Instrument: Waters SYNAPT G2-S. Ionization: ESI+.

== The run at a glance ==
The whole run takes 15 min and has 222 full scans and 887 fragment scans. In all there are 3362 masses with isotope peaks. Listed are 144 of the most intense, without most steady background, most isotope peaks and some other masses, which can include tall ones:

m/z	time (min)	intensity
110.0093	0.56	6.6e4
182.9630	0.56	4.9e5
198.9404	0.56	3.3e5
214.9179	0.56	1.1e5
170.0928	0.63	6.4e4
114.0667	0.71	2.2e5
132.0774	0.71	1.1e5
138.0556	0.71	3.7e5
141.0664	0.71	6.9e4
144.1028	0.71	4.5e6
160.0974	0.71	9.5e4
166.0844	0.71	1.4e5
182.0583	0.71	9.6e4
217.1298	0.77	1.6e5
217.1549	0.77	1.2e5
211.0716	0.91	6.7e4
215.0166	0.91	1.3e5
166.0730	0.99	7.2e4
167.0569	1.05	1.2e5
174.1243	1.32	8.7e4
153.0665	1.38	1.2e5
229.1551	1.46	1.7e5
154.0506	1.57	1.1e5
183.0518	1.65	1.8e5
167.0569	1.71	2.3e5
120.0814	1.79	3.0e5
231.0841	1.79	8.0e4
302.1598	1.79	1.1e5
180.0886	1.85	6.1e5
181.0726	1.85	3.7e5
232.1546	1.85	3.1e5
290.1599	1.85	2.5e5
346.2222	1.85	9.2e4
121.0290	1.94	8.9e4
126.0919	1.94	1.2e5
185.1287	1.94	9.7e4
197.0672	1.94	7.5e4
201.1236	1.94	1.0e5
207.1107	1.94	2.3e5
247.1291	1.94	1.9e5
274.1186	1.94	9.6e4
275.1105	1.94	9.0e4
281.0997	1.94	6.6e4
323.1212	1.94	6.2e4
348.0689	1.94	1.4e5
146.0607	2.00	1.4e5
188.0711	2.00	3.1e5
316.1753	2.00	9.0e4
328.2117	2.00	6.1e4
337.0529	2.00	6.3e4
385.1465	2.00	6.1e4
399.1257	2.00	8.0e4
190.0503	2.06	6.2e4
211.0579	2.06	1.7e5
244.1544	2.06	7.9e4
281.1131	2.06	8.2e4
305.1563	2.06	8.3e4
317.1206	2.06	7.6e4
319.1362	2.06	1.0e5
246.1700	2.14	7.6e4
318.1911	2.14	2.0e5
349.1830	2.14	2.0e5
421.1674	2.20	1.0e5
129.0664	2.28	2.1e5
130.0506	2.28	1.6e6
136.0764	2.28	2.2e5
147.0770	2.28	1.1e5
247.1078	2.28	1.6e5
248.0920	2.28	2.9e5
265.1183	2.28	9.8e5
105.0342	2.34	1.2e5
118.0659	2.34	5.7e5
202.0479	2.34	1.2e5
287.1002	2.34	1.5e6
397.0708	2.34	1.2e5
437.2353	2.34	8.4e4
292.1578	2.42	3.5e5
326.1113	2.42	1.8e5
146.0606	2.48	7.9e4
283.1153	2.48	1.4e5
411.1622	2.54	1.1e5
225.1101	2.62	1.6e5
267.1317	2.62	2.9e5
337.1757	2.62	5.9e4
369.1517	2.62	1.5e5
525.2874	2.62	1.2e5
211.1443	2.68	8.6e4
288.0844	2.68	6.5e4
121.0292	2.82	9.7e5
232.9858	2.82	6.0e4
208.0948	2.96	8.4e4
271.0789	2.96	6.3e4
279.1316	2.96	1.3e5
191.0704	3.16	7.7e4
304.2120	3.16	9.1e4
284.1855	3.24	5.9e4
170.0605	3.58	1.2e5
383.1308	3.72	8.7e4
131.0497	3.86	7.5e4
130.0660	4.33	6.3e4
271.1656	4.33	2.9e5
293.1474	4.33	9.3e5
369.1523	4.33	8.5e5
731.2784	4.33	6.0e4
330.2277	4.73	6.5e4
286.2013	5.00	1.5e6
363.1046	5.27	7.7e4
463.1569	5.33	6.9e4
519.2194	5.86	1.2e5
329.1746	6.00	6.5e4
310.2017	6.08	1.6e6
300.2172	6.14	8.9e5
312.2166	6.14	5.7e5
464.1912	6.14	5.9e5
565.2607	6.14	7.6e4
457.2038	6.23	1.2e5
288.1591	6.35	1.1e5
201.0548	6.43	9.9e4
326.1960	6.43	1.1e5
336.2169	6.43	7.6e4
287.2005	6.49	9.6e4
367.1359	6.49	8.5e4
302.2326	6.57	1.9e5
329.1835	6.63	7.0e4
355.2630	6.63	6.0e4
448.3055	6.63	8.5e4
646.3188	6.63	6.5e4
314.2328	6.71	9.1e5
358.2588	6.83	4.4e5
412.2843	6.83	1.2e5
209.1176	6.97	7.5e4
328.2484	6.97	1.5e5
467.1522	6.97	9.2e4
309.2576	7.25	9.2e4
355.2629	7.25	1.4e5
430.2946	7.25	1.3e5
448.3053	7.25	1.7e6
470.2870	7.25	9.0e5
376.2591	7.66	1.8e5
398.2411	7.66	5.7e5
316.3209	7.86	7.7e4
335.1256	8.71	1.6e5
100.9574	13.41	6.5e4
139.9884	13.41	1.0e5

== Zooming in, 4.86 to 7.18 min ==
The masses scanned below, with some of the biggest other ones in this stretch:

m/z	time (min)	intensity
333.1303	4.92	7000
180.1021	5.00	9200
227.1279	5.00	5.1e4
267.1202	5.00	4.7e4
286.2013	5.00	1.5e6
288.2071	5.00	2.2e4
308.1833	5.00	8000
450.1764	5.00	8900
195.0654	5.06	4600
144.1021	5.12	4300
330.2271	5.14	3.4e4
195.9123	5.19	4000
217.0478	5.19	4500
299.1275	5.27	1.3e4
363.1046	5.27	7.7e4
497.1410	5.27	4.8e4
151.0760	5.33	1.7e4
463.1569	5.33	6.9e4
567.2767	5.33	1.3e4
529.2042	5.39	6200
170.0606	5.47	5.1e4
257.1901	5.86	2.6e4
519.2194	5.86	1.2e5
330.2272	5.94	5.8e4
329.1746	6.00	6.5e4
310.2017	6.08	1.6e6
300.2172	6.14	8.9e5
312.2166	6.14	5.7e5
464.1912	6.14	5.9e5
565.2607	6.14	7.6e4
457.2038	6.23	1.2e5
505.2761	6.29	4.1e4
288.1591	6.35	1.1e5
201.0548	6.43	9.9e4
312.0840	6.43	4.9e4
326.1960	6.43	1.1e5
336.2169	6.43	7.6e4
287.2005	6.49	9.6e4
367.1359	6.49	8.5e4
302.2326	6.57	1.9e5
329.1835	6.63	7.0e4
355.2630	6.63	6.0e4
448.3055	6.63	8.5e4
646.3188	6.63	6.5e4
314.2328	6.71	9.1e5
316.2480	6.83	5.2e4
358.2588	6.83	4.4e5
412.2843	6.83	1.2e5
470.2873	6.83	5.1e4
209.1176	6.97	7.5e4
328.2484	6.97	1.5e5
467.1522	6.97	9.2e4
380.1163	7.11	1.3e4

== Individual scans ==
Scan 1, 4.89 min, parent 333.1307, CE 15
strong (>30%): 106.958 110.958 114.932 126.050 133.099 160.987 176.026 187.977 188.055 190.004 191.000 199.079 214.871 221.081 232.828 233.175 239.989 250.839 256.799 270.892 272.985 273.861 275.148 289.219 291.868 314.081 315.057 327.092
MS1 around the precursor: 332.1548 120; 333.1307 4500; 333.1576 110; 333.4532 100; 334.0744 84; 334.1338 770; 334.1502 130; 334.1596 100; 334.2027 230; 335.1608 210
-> The ion is C16H22NaO6+. Another ion of the same compound would help confirm this. Some main peaks are unassigned, so the spectrum may be mixed.

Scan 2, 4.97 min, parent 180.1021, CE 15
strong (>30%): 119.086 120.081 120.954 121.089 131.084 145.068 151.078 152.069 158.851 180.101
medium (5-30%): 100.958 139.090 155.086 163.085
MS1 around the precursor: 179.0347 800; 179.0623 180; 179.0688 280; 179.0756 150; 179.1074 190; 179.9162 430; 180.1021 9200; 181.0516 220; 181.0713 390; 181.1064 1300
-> Tentative composition C10H14NO2+.

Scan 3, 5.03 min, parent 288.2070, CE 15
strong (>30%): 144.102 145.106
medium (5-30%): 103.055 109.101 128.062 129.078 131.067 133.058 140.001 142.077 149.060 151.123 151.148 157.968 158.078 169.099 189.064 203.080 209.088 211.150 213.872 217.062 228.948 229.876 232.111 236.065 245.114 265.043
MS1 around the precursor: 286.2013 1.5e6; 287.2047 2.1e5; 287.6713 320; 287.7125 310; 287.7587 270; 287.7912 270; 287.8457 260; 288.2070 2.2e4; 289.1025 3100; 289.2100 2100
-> Tentative composition C15H28NO4+. What was isolated is the M+2 isotope of that ion.

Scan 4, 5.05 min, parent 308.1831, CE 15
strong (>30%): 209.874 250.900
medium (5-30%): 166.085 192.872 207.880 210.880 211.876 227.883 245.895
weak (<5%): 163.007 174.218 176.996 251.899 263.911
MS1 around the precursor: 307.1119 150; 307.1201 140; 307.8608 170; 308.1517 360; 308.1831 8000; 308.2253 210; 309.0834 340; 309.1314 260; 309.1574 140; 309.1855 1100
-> The ion is C15H27NNaO4+. Another ion of the same compound would help confirm this. Some main peaks are unassigned, so the spectrum may be mixed.

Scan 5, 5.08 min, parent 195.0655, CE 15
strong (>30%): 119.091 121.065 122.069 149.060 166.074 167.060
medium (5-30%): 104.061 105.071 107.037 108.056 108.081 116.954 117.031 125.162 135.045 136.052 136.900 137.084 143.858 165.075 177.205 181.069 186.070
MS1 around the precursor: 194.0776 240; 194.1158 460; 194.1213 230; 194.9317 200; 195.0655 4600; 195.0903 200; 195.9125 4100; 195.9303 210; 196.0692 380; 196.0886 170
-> Tentative composition C10H11O4+. Some main peaks are unassigned, so the spectrum may be mixed.

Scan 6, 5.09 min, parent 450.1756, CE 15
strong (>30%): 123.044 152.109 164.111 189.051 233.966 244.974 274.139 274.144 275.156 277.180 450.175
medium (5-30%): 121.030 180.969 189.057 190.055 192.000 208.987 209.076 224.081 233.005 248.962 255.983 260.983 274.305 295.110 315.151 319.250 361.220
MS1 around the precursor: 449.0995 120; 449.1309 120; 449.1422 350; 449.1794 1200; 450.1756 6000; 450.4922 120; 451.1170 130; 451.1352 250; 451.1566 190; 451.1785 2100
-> Tentative composition C22H28NO9+. This scan alone may not settle the call. Some main peaks are unassigned, so the spectrum may be mixed.

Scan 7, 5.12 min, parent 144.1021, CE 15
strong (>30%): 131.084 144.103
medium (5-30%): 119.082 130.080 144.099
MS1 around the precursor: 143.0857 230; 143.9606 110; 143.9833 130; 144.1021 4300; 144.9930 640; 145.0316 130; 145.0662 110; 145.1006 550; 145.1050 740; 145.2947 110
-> Tentative composition C7H14NO2+.

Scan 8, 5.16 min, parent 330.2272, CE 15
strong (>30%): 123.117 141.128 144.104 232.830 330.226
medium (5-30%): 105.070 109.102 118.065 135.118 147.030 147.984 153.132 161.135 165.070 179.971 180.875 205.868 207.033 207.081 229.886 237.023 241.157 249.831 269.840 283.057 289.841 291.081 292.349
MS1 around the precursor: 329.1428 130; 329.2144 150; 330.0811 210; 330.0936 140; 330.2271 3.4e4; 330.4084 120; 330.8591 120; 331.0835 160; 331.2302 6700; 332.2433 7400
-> Tentative composition C17H32NO5+. This scan alone may not settle the call. Some main peaks are unassigned, so the spectrum may be mixed.

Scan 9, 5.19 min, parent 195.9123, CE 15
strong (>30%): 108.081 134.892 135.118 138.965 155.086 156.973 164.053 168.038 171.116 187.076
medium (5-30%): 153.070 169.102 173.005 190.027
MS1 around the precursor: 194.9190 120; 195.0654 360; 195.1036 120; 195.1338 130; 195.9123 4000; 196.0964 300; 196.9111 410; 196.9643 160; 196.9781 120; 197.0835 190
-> No confident formula. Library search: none.

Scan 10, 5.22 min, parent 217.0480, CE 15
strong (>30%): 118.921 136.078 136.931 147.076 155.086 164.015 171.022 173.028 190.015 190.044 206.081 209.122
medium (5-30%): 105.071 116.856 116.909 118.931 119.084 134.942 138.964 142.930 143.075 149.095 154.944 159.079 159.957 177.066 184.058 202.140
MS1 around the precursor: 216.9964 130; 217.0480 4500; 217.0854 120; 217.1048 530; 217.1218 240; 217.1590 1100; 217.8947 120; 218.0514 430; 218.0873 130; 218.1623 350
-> No confident formula. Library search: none.

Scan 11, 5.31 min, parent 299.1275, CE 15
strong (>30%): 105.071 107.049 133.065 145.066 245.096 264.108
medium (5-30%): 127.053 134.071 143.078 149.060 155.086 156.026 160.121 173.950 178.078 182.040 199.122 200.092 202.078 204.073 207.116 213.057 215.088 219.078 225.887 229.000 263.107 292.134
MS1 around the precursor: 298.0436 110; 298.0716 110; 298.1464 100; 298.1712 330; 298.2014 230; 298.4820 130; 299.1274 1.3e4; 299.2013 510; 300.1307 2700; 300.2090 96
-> [M+H]+ of C18H18O4, probably Enterolactone, O=C1OCC(Cc2cccc(O)c2)C1Cc1cccc(O)c1.
Annotated peaks: 105.071: C8H9+; 107.049: C7H7O+ (*Cc1cccc(O)c1); 127.053: C10H7+; 133.065: C9H9O+; 145.066: C10H9O+; 149.060: C9H9O2+; 155.086: C12H11+; 207.116: C16H15+ (C2H4O4 lost); 245.096: C18H13O+ (3 H2O lost); 263.107: C18H15O2+ (2 H2O lost)
Candidates for C18H18O4 [M+H]+, with the chance of each: Enterolactone, O=C1OCC(Cc2cccc(O)c2)C1Cc1cccc(O)c1, p=78%; 4,5-bis[(3-hydroxyphenyl)methyl]oxolan-3-one, O=C1COC(Cc2cccc(O)c2)C1Cc1cccc(O)c1, p=5%; none of these, p=17%

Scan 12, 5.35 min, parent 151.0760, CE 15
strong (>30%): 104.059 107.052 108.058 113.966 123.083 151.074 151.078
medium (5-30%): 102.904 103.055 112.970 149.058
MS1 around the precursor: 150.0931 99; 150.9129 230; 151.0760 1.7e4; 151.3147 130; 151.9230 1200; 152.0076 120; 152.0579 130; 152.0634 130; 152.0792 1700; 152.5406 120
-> The ion is C9H11O2+. This scan alone may not settle the call.

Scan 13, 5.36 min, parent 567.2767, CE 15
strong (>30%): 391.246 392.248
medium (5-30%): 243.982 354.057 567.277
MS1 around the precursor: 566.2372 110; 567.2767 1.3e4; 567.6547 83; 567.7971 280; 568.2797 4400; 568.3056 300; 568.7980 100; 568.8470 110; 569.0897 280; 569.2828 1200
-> Ion C27H44NaO11+, likely [M+Na]+ of C27H44O11; structure open. This scan alone may not settle the call.
Annotated peaks: 391.246: C21H36NaO5+; 567.277: precursor

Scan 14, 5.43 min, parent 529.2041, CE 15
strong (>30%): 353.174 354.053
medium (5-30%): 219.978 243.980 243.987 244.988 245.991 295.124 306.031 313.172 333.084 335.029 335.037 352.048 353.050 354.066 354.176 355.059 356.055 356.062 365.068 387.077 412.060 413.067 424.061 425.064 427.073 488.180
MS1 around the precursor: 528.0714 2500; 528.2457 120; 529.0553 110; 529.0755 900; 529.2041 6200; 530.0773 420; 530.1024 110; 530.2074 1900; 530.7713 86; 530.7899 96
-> Tentative composition C26H34NaO10+. This scan alone may not settle the call.
Annotated peaks: 333.084: C13H17O10+; 335.037: C13H12NaO9+

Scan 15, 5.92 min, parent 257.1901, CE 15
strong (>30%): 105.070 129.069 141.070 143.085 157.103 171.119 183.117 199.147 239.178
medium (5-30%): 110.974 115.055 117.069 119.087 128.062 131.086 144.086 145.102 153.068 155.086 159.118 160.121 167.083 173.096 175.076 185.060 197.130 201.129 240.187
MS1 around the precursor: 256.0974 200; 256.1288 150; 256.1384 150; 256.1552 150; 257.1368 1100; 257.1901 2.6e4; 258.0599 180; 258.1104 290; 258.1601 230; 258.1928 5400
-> The ion is C18H25O+.
Annotated peaks: 105.070: C8H9+; 115.055: C9H7+; 117.069: C9H9+; 129.069: C10H9+; 131.086: C10H11+; 141.070: C11H9+; 143.085: C11H11+; 145.102: C11H13+; 155.086: C12H11+; 157.103: C12H13+; 159.118: C12H15+ (C6H10O lost); 173.096: C12H13O+ (C6H12 lost); 183.117: C14H15+ (C4H10O lost); 199.147: C15H19+ (C3H6O lost); 201.129: C14H17O+ (C4H8 lost); 239.178: C18H23+ (H2O lost)

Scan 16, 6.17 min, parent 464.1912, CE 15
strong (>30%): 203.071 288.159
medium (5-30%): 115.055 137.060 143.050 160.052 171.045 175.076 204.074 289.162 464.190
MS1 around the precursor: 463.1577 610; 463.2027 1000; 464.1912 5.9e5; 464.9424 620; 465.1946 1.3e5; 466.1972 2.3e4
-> Ion C23H30NO9+, likely [M+H]+ of C23H29NO9; structure open. Likely class: Organooxygen compounds.
Annotated peaks: 115.055: C9H7+; 137.060: C8H9O2+; 143.050: C10H7O+; 171.045: C11H7O2+; 175.076: C11H11O2+; 203.071: C12H11O3+; 288.159: C17H22NO3+; 464.190: precursor
Candidates for C23H29NO9 [M+H]+, with the chance of each: COc1cc(C=CC=CC(=O)N2CCCCC2)ccc1OC1OC(C(=O)O)C(O)C(O)C1O (in silico), p=21%; COc1ccc(C=CC=CC(=O)N2CCCCC2)cc1OC1OC(C(=O)O)C(O)C(O)C1O (in silico), p=3%; none of these, p=76%

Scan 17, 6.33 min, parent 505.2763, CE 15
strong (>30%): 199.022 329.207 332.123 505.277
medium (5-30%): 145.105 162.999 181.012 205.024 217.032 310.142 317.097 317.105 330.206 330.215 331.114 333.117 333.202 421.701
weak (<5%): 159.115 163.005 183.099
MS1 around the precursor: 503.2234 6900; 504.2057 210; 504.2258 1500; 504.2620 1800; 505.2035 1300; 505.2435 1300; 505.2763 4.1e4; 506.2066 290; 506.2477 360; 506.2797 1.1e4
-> Candidate ion formulas, none certain: C24H45N2O5S2+, score 0.10. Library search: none.

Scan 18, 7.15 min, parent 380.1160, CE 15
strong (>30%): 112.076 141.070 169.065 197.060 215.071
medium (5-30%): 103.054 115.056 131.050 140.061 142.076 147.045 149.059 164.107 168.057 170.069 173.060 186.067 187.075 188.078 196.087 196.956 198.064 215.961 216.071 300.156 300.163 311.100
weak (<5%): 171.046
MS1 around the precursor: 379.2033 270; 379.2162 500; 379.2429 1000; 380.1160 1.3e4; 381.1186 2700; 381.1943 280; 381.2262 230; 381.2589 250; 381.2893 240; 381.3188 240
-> Ion C18H22NO6S+, likely [M+H]+ of C18H21NO6S; structure open.
Annotated peaks: 103.054: C8H7+; 112.076: C6H10NO+; 131.050: C9H7O+; 141.070: C11H9+; 147.045: C9H7O2+; 149.059: C9H9O2+; 164.107: C10H14NO+; 169.065: C12H9O+; 173.060: C11H9O2+; 187.075: C12H11O2+; 197.060: C13H9O2+; 215.071: C13H11O3+; 216.071: C9H14NO3S+

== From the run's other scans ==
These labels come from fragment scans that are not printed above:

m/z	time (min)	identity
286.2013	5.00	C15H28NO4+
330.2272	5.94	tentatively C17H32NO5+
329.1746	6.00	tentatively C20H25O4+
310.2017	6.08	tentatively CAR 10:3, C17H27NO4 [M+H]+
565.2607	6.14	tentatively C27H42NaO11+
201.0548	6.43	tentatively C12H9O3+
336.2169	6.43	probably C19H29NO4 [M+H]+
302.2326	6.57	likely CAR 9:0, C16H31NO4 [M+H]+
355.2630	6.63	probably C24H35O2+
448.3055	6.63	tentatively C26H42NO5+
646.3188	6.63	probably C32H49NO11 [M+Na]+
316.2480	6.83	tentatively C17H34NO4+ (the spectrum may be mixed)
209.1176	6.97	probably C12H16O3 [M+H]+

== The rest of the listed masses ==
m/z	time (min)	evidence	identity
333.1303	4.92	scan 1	probably C16H22NaO6+ (the spectrum may be mixed)
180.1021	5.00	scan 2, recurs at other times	tentatively C10H14NO2+ (perhaps background, or a peak's tail)
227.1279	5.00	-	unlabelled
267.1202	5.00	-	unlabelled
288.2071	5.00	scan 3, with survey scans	probably an isotope peak of 286.2013
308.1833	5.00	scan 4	probably C15H27NNaO4+ (the spectrum may be mixed)
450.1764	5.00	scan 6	tentatively C22H28NO9+ (the spectrum may be mixed)
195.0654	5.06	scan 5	tentatively C10H11O4+ (the spectrum may be mixed)
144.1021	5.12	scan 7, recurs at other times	tentatively C7H14NO2+ (perhaps background, or a peak's tail)
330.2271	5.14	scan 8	tentatively C17H32NO5+ (the spectrum may be mixed)
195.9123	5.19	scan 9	unlabelled
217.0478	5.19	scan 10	unlabelled
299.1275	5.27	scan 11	likely Enterolactone, C18H18O4 [M+H]+
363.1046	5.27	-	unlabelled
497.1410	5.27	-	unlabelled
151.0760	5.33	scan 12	probably C9H11O2+
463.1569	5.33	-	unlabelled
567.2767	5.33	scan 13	probably C27H44O11 [M+Na]+
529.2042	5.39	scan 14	tentatively C26H34NaO10+
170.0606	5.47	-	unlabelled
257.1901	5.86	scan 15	C18H25O+
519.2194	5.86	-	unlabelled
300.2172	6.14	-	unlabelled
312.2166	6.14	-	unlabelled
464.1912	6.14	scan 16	probably C23H29NO9 [M+H]+
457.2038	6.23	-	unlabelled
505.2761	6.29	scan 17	unlabelled
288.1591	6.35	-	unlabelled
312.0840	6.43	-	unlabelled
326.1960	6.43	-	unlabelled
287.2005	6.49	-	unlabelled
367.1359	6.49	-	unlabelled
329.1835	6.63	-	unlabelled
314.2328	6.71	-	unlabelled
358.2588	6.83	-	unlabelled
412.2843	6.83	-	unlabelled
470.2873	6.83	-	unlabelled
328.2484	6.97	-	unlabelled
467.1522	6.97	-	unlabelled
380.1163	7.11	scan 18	probably C18H21NO6S [M+H]+